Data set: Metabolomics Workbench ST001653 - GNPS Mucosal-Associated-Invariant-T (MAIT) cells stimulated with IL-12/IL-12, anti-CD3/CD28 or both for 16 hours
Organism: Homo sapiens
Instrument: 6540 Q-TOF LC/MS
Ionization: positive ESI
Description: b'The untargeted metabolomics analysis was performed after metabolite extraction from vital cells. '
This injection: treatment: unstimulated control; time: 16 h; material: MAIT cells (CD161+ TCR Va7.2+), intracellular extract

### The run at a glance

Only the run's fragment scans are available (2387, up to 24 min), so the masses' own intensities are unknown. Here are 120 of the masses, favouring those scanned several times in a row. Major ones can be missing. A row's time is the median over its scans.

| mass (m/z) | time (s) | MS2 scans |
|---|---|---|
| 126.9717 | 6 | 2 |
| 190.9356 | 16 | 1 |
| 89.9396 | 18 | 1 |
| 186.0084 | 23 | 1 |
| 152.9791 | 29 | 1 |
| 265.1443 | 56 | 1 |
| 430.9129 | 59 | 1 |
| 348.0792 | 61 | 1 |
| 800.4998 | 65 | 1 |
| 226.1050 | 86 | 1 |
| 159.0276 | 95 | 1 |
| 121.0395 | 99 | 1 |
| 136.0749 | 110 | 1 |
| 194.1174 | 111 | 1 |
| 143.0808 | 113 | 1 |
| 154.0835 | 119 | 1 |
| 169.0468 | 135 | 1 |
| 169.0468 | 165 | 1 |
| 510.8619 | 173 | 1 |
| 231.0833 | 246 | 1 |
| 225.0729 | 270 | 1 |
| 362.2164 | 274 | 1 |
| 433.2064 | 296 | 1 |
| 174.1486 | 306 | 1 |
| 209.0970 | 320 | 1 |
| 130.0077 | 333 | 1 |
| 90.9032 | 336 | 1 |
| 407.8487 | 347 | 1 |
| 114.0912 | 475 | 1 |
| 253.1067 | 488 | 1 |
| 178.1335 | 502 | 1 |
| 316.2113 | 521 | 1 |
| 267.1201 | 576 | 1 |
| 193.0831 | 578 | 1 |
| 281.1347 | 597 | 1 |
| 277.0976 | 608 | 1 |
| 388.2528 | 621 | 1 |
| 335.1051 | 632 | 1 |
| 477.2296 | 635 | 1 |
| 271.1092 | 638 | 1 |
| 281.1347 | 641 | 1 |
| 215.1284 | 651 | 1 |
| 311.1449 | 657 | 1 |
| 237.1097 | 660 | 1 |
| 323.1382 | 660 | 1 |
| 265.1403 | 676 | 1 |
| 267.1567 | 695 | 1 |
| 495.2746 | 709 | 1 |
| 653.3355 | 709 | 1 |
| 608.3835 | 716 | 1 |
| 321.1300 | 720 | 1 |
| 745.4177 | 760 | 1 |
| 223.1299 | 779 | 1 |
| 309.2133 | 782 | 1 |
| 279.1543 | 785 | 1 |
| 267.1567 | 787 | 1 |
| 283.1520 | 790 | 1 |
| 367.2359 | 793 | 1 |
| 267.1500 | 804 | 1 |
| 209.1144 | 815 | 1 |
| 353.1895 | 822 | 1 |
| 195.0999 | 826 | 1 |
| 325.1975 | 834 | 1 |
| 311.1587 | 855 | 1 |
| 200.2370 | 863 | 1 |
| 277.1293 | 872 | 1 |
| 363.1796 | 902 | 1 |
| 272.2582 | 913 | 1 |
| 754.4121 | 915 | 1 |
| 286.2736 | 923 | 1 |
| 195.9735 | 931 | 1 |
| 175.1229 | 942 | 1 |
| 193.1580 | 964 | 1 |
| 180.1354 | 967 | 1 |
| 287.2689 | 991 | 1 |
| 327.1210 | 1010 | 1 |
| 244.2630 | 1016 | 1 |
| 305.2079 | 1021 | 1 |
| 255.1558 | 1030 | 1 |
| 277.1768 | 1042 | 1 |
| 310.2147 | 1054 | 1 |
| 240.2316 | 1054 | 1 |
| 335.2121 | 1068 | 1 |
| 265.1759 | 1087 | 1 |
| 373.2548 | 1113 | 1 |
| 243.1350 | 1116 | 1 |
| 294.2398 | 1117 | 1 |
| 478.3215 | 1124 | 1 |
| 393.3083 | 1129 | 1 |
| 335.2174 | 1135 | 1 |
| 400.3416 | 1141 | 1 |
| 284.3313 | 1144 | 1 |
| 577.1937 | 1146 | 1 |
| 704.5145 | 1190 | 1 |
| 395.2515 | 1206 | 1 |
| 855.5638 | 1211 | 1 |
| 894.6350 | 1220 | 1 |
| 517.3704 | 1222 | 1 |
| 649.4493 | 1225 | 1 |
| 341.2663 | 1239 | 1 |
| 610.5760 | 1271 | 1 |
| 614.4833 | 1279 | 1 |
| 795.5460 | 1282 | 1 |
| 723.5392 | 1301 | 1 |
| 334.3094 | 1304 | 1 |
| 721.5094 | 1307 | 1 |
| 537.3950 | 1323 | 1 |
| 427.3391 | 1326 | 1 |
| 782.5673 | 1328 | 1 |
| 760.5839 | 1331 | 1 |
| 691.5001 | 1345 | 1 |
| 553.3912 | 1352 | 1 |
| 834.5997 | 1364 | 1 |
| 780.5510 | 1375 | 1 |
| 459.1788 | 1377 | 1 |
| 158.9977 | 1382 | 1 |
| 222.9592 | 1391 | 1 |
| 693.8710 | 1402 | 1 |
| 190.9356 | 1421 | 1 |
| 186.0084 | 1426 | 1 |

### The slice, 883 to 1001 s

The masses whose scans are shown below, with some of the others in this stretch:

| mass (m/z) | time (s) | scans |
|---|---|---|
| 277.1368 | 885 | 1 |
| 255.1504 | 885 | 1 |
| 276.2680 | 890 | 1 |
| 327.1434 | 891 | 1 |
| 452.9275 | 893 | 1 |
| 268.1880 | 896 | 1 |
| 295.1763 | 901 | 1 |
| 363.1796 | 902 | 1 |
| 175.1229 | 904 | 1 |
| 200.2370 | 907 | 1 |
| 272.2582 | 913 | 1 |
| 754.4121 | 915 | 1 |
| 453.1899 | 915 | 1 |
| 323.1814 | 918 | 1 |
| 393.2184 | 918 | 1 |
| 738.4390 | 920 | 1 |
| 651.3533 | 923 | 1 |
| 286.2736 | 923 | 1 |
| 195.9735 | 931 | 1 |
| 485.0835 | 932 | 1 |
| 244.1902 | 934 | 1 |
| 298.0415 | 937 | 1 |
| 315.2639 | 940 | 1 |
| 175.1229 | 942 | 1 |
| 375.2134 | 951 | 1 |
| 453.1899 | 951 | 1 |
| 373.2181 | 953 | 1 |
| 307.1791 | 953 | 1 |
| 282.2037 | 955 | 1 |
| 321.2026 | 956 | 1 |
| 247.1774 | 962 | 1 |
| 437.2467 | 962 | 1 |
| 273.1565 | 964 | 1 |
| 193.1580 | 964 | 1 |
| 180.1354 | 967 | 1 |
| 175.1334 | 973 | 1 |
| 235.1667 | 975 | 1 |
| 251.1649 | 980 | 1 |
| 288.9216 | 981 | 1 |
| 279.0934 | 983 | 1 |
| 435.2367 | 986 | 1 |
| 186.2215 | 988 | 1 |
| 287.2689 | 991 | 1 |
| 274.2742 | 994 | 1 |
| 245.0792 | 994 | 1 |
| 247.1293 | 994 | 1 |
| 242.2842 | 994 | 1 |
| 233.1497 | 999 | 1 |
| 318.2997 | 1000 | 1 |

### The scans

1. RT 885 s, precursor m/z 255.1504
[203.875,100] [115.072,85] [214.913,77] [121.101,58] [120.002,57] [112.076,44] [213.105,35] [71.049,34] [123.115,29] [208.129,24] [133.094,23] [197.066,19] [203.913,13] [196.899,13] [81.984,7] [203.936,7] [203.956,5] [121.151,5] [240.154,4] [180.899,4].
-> No formula scored well. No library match.

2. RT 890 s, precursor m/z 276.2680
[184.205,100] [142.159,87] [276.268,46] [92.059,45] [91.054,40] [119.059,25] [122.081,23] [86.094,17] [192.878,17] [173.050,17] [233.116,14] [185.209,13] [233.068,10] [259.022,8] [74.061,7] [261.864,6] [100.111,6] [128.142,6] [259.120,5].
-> The ion is C19H34N+. Estimated probability 1.00.
Peak assignments: m/z 276.268 C19H34N+ precursor; m/z 184.205 C12H26N+ loss of C7H8; m/z 142.159 C9H20N+; m/z 91.054 C7H7+

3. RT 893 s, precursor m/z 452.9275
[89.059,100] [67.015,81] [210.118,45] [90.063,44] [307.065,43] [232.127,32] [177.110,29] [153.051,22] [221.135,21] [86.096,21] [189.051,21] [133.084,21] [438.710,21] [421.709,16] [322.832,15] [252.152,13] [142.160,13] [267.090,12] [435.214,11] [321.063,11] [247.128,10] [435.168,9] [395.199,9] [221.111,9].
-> No formula scored well. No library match.

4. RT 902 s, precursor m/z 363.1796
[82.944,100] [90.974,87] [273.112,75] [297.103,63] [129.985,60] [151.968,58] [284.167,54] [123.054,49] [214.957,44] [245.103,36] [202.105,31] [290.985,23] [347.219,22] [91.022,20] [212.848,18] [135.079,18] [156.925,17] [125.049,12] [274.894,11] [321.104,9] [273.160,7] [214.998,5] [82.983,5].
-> Ion formula probably C20H27O6+. Some main peaks are unassigned, so the spectrum may be mixed.

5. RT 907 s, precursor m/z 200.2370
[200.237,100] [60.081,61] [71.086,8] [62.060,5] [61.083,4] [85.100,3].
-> C13H30N+; most likely C13H30N as [M]+. No structure assigned. Estimated probability 0.97. Likely class: Organonitrogen compounds.
Candidates for C13H30N [M]+, with the chance of each: 0.46 decyltrimethylammonium ion, CCCCCCCCCC[N+](C)(C)C; 0.54 other
Peak assignments: m/z 200.237 C13H30N+ precursor; m/z 71.086 C5H11+; m/z 60.081 C3H10N+

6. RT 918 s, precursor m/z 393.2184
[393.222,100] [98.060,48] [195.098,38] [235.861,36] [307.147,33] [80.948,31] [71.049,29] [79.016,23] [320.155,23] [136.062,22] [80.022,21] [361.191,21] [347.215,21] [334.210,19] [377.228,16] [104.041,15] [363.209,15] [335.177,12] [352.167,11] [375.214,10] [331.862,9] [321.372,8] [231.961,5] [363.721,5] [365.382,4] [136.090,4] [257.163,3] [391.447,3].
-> Mass differences fit CH2O to 363.209, CH4O to 361.191. No formula scored well. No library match.

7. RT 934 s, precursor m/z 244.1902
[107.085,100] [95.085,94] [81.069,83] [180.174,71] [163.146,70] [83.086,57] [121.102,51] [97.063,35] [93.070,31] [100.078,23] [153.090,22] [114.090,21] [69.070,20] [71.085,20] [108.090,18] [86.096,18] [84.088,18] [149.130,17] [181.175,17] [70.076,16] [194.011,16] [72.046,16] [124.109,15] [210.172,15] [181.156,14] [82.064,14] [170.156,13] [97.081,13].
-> The ion is C13H26NO3+. Estimated probability 0.99.
Peak assignments: m/z 180.174 C12H22N+ loss of CH2O2 + H2O; m/z 107.085 C8H11+; m/z 95.085 C7H11+; m/z 93.070 C7H9+; m/z 86.096 C5H12N+; m/z 83.086 C6H11+; m/z 81.069 C6H9+; m/z 71.085 C5H11+; m/z 69.070 C5H9+

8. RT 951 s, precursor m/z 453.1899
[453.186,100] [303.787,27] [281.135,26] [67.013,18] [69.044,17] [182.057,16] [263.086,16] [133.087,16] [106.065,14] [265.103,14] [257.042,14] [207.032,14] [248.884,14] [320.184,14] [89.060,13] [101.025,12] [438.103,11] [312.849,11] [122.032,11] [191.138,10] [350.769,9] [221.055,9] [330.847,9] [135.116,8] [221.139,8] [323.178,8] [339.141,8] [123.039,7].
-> Ion formula probably C24H30NaO7+. A better scan would help confirm this.

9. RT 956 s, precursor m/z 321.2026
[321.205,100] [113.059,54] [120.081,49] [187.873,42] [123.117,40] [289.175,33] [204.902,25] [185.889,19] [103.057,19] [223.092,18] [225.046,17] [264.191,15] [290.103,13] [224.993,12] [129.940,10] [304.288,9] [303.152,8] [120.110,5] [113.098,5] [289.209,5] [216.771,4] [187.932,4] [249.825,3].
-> Mass differences fit CH4O to 289.175. No formula scored well. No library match.

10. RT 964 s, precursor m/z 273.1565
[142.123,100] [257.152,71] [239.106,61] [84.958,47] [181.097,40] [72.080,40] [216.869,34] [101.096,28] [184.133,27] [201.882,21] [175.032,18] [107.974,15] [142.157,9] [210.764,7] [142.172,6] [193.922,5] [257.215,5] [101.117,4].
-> No formula scored well. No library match.

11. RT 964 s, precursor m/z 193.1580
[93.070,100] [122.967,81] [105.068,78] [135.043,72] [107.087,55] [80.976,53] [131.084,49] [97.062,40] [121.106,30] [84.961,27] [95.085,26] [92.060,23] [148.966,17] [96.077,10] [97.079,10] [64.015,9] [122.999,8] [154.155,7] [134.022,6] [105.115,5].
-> Ion formula probably C13H21O+. Some main peaks are unassigned, so the spectrum may be mixed.

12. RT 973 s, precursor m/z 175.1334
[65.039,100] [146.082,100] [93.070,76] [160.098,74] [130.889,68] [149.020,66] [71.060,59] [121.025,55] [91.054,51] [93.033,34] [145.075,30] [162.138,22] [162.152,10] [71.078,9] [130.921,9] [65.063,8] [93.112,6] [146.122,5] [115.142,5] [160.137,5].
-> No formula scored well. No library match.

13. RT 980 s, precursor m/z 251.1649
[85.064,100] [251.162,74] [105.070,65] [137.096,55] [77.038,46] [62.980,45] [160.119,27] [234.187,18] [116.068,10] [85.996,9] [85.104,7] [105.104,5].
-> Candidate ion formulas, none certain: C15H23O3+, score 0.52. Top candidate: [M+H]+ of C15H22O3. Assuming C15H23O3+: assigned ions: 137.096 C9H13O+, 105.070 C8H9+, 85.064 C5H9O+, 77.038 C6H5+. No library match.

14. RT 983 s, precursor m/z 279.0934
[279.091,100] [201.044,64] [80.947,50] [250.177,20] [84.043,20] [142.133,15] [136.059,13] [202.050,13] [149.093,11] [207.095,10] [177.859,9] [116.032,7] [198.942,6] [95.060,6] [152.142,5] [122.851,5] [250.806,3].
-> Ion formula probably C18H16OP+.

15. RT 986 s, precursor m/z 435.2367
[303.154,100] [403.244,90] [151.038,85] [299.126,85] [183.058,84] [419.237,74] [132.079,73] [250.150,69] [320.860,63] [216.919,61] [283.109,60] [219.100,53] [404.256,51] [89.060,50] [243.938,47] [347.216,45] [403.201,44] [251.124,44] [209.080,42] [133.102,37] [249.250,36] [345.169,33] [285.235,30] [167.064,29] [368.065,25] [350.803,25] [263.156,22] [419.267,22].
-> No formula scored well. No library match.

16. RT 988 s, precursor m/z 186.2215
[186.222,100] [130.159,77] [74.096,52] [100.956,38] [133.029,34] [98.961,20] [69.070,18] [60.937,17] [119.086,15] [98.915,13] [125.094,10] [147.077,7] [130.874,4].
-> The ion is C12H28N+. Estimated probability 0.97. Likely class: Organonitrogen compounds.
Peak assignments: m/z 186.222 C12H28N+ precursor; m/z 130.159 C8H20N+ loss of C4H8; m/z 74.096 C4H12N+; m/z 69.070 C5H9+

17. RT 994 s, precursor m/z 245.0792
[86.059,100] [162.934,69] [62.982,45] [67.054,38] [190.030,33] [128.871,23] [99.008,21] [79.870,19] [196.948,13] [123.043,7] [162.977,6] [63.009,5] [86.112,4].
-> No formula scored well. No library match.

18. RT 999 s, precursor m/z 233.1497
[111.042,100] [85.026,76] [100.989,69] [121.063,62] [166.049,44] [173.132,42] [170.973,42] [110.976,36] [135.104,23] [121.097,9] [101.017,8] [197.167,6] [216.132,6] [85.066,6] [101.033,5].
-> No formula scored well. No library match.

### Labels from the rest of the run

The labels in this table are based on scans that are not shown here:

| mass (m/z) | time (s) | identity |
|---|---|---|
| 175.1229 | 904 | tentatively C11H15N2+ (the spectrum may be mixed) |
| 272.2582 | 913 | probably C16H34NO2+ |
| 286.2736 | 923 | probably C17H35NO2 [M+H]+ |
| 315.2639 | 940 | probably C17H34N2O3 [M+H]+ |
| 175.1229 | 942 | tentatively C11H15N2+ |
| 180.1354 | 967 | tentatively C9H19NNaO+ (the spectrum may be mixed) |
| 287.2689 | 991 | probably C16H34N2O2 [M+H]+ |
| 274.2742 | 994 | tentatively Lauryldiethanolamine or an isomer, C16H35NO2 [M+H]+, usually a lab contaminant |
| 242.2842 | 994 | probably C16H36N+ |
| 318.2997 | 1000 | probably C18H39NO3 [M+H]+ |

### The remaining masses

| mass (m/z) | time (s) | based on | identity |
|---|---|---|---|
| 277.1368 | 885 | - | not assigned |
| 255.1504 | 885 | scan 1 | not assigned |
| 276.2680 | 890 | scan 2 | C19H34N+ |
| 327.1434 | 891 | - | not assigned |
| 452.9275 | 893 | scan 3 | not assigned |
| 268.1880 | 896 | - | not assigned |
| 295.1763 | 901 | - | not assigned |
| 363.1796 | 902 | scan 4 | tentatively C20H27O6+ (the spectrum may be mixed) |
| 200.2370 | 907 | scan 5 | probably C13H30N [M]+ |
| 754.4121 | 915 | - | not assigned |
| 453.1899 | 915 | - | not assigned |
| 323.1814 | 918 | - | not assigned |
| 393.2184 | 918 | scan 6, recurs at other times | not assigned (perhaps background, or a peak's tail) |
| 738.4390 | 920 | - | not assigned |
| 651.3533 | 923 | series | likely a PEG-type polymer or detergent, one of a series with steps of C2H4O |
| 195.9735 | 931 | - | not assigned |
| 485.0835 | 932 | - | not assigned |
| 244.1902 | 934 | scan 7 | C13H26NO3+ |
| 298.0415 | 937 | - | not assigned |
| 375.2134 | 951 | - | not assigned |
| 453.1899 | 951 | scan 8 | tentatively C24H30NaO7+ |
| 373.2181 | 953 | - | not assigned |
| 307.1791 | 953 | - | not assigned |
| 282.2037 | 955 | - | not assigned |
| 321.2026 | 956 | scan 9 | not assigned |
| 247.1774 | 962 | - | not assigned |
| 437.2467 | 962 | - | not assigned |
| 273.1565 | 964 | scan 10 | not assigned |
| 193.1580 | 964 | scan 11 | tentatively C13H21O+ (the spectrum may be mixed) |
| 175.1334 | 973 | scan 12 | not assigned |
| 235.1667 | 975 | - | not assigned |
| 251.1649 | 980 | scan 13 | not assigned |
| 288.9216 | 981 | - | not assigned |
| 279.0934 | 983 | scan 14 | tentatively C18H16OP+ |
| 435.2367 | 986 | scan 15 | not assigned |
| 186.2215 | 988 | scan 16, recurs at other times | C12H28N+ (perhaps background, or a peak's tail) |
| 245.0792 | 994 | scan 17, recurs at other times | not assigned (perhaps background, or a peak's tail) |
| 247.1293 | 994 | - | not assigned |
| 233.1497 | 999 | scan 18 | not assigned |